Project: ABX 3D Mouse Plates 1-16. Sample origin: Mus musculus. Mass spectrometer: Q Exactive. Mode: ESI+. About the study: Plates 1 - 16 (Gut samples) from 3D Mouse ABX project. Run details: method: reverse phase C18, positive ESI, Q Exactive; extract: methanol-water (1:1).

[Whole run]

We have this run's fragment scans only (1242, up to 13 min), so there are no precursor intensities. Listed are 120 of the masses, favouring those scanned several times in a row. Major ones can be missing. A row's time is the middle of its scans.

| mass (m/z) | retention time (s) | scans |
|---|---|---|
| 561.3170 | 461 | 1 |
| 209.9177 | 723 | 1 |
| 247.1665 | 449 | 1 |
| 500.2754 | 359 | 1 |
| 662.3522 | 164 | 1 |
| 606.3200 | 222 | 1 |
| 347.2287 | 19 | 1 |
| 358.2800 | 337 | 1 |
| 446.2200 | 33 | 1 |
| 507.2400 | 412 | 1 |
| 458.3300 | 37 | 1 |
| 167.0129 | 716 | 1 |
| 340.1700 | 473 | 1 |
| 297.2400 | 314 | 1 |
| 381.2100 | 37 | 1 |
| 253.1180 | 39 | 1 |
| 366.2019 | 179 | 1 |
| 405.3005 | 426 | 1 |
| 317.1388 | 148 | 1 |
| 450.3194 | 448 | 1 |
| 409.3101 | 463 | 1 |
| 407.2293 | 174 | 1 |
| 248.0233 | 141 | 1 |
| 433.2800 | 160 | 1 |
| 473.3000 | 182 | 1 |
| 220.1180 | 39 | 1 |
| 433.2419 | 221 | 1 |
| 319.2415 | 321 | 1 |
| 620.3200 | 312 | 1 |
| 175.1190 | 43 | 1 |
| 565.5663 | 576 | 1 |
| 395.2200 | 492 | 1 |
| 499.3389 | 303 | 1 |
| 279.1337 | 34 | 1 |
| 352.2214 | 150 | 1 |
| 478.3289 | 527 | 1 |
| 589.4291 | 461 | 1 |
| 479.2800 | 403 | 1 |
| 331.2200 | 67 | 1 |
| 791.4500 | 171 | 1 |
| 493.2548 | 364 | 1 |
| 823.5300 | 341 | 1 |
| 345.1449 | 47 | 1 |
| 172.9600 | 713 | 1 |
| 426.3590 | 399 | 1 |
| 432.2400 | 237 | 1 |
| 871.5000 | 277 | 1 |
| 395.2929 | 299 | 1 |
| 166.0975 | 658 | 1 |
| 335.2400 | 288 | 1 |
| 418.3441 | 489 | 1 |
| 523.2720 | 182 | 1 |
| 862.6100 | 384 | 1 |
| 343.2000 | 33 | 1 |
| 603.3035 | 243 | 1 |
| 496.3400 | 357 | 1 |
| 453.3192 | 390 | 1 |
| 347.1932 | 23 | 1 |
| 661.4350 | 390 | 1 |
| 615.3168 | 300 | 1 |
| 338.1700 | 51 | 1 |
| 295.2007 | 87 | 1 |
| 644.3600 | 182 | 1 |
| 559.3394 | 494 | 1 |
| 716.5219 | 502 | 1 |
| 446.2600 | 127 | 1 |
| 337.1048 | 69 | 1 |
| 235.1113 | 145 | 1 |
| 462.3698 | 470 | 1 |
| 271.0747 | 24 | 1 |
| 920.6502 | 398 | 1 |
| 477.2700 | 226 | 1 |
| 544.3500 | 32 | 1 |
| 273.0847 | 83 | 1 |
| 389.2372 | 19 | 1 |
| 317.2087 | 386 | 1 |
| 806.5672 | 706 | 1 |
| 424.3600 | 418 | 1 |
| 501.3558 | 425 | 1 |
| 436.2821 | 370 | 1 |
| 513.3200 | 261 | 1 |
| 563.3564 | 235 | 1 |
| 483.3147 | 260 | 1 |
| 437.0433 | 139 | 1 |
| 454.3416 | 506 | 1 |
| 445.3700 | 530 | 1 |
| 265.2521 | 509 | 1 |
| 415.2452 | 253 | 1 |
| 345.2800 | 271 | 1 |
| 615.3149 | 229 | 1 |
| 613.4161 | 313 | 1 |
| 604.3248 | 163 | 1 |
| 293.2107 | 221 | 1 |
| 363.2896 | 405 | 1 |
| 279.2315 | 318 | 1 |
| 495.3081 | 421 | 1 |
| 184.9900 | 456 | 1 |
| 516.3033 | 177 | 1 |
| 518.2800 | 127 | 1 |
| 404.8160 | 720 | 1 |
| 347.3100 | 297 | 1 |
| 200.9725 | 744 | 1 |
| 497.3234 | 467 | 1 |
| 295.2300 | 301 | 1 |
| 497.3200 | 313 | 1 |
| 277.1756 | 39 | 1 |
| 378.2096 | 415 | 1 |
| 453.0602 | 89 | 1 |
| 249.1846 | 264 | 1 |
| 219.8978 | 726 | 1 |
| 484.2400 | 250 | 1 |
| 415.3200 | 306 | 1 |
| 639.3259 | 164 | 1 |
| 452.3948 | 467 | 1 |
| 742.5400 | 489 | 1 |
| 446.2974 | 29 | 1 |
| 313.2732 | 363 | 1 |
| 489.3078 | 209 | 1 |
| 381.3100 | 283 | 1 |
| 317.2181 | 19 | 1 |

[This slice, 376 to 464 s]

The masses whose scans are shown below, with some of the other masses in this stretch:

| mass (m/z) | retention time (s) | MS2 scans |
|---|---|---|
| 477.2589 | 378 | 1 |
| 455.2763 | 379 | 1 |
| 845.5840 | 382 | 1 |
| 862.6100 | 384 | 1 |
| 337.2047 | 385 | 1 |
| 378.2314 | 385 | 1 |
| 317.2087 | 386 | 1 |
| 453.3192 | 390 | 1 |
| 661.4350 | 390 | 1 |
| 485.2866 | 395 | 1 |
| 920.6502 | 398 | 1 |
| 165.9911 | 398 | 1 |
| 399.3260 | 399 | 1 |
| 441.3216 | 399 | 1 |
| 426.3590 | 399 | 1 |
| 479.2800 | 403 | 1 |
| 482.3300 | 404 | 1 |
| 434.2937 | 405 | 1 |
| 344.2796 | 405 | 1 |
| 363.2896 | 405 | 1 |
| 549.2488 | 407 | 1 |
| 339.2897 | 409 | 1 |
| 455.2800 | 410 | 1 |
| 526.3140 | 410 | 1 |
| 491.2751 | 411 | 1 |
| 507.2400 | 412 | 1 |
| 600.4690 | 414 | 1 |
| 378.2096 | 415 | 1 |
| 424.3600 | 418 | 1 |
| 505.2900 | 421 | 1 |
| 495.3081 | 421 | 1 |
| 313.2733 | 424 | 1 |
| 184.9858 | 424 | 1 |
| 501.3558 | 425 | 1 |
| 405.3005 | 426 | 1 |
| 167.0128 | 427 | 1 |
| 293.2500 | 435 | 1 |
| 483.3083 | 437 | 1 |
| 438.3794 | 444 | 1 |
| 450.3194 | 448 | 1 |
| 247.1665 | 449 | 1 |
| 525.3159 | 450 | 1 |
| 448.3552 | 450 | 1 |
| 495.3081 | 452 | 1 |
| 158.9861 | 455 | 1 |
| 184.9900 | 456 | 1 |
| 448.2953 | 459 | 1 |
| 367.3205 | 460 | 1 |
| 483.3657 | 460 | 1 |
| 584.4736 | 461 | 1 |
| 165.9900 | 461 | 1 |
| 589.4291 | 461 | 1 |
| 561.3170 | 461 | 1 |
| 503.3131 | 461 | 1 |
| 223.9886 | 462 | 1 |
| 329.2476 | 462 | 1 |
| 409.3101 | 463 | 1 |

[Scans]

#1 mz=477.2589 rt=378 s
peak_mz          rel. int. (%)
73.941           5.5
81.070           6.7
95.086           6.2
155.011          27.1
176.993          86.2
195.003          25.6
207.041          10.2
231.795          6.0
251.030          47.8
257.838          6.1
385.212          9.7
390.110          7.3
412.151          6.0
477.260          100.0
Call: A weak lead: LPG O-15:1, C21H43O8P, [M+Na]+. Estimated probability 0.57.
Assigned peaks: 81.070 C6H9+; 95.086 C7H11+; 176.993 C3H7NaO5P+; 195.003 C3H9NaO6P+; 251.030 C6H13NaO7P+; 385.212 C18H35NaO5P+ (loss of C3H8O3); 477.260 C21H43NaO8P+ (precursor)

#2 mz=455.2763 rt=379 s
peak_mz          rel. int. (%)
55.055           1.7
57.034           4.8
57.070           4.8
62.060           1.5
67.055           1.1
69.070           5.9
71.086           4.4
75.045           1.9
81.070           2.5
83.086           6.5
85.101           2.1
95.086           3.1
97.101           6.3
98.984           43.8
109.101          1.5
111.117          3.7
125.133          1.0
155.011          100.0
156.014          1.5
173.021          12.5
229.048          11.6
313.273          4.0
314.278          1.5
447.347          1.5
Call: Comes out with scan 1, and together they fit one molecule, C21H43O8P, as [M+Na]+ there and [M+H]+ here. A weak lead: LPG O-15:1, C21H43O8P, [M+H]+. Estimated probability 0.51.
Assigned peaks: 57.034 C3H5O+; 57.070 C4H9+; 69.070 C5H9+; 71.086 C5H11+; 83.086 C6H11+; 97.101 C7H13+; 98.984 H4O4P+; 155.011 C3H8O5P+; 173.021 C3H10O6P+; 229.048 C6H14O7P+; 313.273 C19H37O3+ (loss of C2H7O5P)

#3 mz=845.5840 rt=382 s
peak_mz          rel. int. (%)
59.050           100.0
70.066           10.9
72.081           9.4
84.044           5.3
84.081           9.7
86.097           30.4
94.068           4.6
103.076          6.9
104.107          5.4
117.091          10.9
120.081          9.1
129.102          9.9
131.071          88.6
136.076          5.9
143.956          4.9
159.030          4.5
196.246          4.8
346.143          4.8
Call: By mass alone: 131.071 C6H11O3+, 129.102 C6H13N2O+, 120.081 C8H10N+, 117.091 C6H13O2+, 104.107 C5H14NO+, 103.076 C5H11O2+, 86.097 C5H12N+, 84.081 C5H10N+, 84.044 C4H6NO+, 72.081 C4H10N+, 70.066 C4H8N+, 59.050 C3H7O+. Commonly read as 86.097 (leucine or isoleucine immonium), though other structures fit.

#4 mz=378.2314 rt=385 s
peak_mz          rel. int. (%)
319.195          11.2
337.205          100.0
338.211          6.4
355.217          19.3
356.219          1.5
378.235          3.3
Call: Candidate ion formulas, none certain: C18H36NO5S+ 0.15.

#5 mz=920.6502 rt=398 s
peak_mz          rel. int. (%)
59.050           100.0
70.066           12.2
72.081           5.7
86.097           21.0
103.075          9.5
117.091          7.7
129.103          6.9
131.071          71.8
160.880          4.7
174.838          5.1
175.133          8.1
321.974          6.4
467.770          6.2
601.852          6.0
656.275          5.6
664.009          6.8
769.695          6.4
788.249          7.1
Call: Tentative composition C44H96N3O12P2+. This ion alone may not settle the call. Estimated probability 0.75.
Assigned peaks: 59.050 C3H7O+; 70.066 C4H8N+; 72.081 C4H10N+; 86.097 C5H12N+; 103.075 C5H11O2+; 117.091 C6H13O2+; 129.103 C6H13N2O+; 131.071 C6H11O3+; 175.133 C9H19O3+

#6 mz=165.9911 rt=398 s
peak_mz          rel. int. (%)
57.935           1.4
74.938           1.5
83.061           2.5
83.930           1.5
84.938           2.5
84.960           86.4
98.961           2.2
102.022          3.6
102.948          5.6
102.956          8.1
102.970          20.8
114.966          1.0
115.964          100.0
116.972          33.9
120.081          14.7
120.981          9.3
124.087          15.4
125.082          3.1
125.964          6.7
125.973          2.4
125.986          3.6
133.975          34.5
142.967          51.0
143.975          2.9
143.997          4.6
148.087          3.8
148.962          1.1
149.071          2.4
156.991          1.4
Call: Likely inorganic or metal-containing ion. Estimated probability 0.80.

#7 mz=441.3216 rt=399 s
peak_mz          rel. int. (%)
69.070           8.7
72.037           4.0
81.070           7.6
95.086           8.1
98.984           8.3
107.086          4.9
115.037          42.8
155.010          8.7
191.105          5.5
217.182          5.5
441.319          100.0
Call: Tentative composition C25H45O6+. May be an in-source fragment.

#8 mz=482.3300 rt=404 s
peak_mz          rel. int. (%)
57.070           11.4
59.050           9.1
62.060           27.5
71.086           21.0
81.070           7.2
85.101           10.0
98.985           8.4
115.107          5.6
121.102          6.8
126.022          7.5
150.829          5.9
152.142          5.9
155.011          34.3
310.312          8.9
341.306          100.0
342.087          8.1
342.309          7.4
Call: Tentative composition C27H48NO4S+. This spectrum alone may not be enough to confirm it. Estimated probability 0.66.
Ranked candidates for C27H47NO4S [M+H]+: CC(CCC(=O)NCCS(C)=O)C1CCC2C3C(O)CC4CC(O)CCC4(C)C3CCC12C: 14%; CC(CCC(=O)NCCS(C)=O)C1CCC2C3CCC4CC(O)CCC4(C)C3CC(O)C12C: 9%; CC(CCC(=O)NCCS(C)=O)C1CCC2C3CC(O)C4CC(O)CCC4(C)C3CCC12C (in silico): 3%; other: 74%
Assigned peaks: 57.070 C4H9+; 59.050 C3H7O+; 62.060 C2H8NO+; 71.086 C5H11+; 81.070 C6H9+; 85.101 C6H13+; 121.102 C9H13+; 126.022 C2H8NO3S+; 310.312 C20H40NO+ (loss of C7H8O3S); 341.306 C21H41O3+ (loss of C6H7NOS)

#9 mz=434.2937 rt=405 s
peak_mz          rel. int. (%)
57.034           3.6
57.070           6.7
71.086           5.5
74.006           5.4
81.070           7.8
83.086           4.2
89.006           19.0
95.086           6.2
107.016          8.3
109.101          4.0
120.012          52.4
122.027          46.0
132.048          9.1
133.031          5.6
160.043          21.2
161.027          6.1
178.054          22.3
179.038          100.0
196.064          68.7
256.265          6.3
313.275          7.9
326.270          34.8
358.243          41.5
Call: [M+H]+ of C22H43NO5S; a weak lead is CCCCCCCCCCCCCCCC(=O)NC(CSCC(O)CO)C(=O)O or something close to it. Estimated probability 0.51. Likely class: Carboxylic acids and derivatives.
Assigned peaks: 57.070 C4H9+; 71.086 C5H11+; 74.006 C2H4NS+; 81.070 C6H9+; 83.086 C6H11+; 89.006 C3H5OS+; 95.086 C7H11+; 107.016 C3H7O2S+; 109.101 C8H13+; 120.012 C3H6NO2S+; 122.027 C3H8NO2S+; 132.048 C5H10NOS+; 133.031 C5H9O2S+; 160.043 C6H10NO2S+; 161.027 C6H9O3S+; 178.054 C6H12NO3S+; 179.038 C6H11O4S+; 196.064 C6H14NO4S+; 256.265 C16H34NO+ (loss of C6H10O4S); 313.275 C19H37O3+ (loss of C3H7NO2S); 326.270 C19H36NO3+ (loss of C3H8O2S); 358.243 C19H36NO3S+ (loss of C3H8O2)

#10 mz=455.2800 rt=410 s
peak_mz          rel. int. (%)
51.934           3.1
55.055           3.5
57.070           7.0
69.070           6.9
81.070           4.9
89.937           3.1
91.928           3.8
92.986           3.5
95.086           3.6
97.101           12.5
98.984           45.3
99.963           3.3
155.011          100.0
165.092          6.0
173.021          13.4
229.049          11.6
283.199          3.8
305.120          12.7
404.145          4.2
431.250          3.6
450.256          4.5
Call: By mass alone: 165.092 C10H13O2+, 97.101 C7H13+, 69.070 C5H9+, 57.070 C4H9+.

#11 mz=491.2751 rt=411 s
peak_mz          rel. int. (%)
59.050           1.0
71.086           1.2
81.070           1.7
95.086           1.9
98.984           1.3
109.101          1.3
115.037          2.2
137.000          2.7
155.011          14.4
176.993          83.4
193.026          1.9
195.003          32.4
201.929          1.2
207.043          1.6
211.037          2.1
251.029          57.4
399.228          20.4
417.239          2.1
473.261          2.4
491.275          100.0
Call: A weak lead: LPG O-16:1, C22H45O8P, [M+Na]+. Estimated probability 0.70.
Assigned peaks: 176.993 C3H7NaO5P+; 195.003 C3H9NaO6P+; 251.029 C6H13NaO7P+; 491.275 C22H45NaO8P+ (precursor)

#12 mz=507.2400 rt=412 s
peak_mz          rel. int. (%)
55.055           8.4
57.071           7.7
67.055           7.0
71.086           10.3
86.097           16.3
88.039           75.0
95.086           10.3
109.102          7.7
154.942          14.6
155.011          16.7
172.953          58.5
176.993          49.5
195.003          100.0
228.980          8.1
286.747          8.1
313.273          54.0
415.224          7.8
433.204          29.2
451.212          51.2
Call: By mass alone: 109.102 C8H13+, 95.086 C7H11+, 88.039 C3H6NO2+, 86.097 C5H12N+, 71.086 C5H11+, 67.055 C5H7+, 57.071 C4H9+, 55.055 C4H7+. Commonly read as 86.097 (leucine or isoleucine immonium), though other structures fit.

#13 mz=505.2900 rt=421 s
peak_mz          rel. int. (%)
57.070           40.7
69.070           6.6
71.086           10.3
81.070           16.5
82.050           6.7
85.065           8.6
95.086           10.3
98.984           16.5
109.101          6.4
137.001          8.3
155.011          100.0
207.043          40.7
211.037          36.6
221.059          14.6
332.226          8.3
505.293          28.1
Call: Tentative composition C23H47NaO8P+. This ion alone may not settle the call. Estimated probability 0.65.
Assigned peaks: 57.070 C4H9+; 69.070 C5H9+; 71.086 C5H11+; 81.070 C6H9+; 85.065 C5H9O+; 95.086 C7H11+; 109.101 C8H13+; 505.293 C23H47NaO8P+ (precursor)

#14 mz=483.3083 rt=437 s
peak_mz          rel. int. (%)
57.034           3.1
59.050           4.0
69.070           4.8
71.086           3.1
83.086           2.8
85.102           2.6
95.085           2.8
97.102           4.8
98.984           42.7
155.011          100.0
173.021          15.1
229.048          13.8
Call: A weak lead: LPG O-17:1, C23H47O8P, [M+H]+. Estimated probability 0.55.
Assigned peaks: 59.050 C3H7O+; 69.070 C5H9+; 97.102 C7H13+; 98.984 H4O4P+; 155.011 C3H8O5P+; 173.021 C3H10O6P+; 229.048 C6H14O7P+

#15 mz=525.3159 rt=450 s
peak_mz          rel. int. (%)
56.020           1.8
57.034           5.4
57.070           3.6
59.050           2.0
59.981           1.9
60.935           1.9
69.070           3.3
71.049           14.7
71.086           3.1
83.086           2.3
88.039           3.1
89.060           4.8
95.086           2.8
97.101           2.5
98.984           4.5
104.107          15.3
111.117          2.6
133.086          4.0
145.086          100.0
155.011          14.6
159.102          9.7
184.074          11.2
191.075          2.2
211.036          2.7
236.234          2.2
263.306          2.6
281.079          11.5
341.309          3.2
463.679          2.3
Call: Tentative composition C25H50O9P+.
Assigned peaks: 57.034 C3H5O+; 71.049 C4H7O+; 89.060 C4H9O2+; 98.984 H4O4P+; 133.086 C6H13O3+; 145.086 C7H13O3+; 155.011 C3H8O5P+; 159.102 C8H15O3+; 281.079 C10H18O7P+

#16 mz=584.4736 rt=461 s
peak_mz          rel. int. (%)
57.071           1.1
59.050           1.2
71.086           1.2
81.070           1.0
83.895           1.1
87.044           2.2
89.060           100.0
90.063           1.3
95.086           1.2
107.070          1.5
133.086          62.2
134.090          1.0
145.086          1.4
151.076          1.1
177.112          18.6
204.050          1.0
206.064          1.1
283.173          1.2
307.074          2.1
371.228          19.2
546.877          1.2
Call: [M+NH4]+ of C30H62O9; a weak lead is CCCCCCCCCCCCCCOCCOCCOCCOCCOCCOCCOCCOCCO or something close to it. Estimated probability 0.60. Likely class: Organooxygen compounds.
Assigned peaks: 89.060 C4H9O2+; 133.086 C6H13O3+; 177.112 C8H17O4+; 371.228 C16H35O9+

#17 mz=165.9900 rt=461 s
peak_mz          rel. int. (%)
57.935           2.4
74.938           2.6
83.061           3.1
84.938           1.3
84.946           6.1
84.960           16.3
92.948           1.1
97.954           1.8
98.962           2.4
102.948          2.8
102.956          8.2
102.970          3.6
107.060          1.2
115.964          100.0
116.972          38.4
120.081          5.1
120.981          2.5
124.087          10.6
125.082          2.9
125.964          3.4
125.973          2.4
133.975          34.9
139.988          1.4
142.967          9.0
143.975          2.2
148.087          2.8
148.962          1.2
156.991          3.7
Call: Likely inorganic or metal-containing ion. Estimated probability 0.80.

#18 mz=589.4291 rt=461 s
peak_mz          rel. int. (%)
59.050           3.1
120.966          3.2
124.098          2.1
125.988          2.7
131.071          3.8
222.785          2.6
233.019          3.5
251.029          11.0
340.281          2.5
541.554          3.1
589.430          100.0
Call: Appears at about the same time as scan 16, and together they fit one molecule, C30H62O9, as [M+NH4]+ there and [M+Na]+ here. That would make the ion C30H62NaO9+.

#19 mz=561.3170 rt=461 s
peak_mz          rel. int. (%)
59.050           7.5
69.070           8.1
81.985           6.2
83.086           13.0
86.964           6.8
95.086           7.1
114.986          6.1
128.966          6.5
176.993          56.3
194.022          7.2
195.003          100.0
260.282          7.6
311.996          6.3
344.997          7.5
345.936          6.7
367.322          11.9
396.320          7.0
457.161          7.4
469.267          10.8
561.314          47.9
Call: C26H51NaO9P+; most likely C26H51O9P as [M+Na]+. No structure assigned. Estimated probability 0.93. Likely class: Glycerophospholipids.
Assigned peaks: 59.050 C3H7O+; 69.070 C5H9+; 83.086 C6H11+; 95.086 C7H11+; 176.993 C3H7NaO5P+; 195.003 C3H9NaO6P+; 367.322 C23H43O3+ (loss of C3H8NaO6P); 561.314 C26H51NaO9P+ (precursor)

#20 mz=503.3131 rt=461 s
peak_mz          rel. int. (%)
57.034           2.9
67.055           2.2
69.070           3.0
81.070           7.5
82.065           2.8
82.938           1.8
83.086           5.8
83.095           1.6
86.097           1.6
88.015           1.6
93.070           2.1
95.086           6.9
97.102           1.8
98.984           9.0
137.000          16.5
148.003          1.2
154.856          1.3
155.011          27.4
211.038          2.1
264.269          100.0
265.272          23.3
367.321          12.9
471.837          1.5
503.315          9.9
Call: Tentative composition C26H48O7P+. This ion alone may not settle the call. Much of the strong signal is not assigned to this ion.

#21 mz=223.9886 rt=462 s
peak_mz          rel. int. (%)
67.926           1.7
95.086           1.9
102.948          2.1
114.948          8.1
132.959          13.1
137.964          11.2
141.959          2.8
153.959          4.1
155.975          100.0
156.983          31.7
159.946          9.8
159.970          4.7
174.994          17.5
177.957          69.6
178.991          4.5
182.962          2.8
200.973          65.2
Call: Likely inorganic or metal-containing ion. Estimated probability 0.80.

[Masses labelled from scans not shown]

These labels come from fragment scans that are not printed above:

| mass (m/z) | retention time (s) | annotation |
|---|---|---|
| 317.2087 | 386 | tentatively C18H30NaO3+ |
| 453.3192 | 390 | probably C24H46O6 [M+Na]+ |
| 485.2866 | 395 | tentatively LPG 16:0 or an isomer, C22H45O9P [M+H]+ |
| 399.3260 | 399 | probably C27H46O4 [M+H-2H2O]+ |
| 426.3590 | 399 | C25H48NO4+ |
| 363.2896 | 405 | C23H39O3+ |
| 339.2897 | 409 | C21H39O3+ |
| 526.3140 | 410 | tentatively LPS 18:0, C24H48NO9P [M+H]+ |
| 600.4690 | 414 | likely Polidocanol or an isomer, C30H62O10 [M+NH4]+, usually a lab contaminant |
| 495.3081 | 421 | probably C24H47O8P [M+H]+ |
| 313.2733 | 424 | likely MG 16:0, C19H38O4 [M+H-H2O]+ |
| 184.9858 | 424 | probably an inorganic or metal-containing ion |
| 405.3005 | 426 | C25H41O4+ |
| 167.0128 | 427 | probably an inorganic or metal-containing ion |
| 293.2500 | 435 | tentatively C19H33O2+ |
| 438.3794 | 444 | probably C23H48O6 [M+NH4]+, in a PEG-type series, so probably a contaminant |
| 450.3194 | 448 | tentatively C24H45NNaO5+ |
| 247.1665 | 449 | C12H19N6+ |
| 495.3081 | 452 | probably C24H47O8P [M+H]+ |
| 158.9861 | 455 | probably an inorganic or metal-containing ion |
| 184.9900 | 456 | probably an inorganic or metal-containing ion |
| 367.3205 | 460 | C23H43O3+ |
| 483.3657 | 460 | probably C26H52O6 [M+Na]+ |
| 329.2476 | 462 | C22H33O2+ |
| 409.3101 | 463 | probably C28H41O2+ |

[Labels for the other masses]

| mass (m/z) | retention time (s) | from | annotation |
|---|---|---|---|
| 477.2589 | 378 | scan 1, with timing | probably [M+Na]+ of the molecule that gives 455.2763 (tentatively LPG O-15:1) |
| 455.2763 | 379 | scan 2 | tentatively LPG O-15:1, C21H43O8P [M+H]+ |
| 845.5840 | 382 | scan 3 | not assigned |
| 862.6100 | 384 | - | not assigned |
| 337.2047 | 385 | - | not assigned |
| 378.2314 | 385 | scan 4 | not assigned |
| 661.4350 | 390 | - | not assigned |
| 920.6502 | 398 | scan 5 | tentatively C44H96N3O12P2+ |
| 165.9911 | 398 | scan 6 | probably an inorganic or metal-containing ion |
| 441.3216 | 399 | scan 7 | tentatively C25H45O6+ |
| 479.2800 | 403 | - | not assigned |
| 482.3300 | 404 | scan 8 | tentatively C27H48NO4S+ |
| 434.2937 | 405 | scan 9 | tentatively CCCCCCCCCCCCCCCC(=O)NC(CSCC(O)CO)C(=O)O or an isomer, C22H43NO5S [M+H]+ |
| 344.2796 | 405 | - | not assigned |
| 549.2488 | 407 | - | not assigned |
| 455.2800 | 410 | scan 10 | not assigned |
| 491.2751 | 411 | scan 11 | tentatively LPG O-16:1, C22H45O8P [M+Na]+ |
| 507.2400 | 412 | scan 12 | not assigned |
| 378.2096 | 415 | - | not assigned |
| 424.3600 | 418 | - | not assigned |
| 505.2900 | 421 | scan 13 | tentatively C23H47NaO8P+ |
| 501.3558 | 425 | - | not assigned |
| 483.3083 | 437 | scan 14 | tentatively LPG O-17:1, C23H47O8P [M+H]+ |
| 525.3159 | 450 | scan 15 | tentatively C25H50O9P+ |
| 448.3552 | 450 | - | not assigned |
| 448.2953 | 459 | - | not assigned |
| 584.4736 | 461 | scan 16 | tentatively CCCCCCCCCCCCCCOCCOCCOCCOCCOCCOCCOCCOCCO or an isomer, C30H62O9 [M+NH4]+, usually a lab contaminant |
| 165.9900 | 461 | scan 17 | probably an inorganic or metal-containing ion |
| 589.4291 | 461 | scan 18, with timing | probably [M+Na]+ of the molecule that gives 584.4736 (tentatively CCCCCCCCCCCCCCOCCOCCOCCOCCOCCOCCOCCOCCO or an isomer), usually a lab contaminant |
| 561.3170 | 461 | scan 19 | probably C26H51O9P [M+Na]+ |
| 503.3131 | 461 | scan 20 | tentatively C26H48O7P+ (the spectrum may be mixed) |
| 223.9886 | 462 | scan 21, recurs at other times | probably an inorganic or metal-containing ion (perhaps background, or a peak's tail) |

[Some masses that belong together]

- At 379 s, 2 masses probably come from one molecule, tentatively LPG O-15:1 (C21H43O8P): 455.2763 [M+H]+ and 477.2589 [M+Na]+.
- At 461 s, 2 masses probably come from one molecule, tentatively CCCCCCCCCCCCCCOCCOCCOCCOCCOCCOCCOCCOCCO or an isomer (C30H62O9), usually a lab contaminant: 584.4736 [M+NH4]+ and 589.4291 [M+Na]+.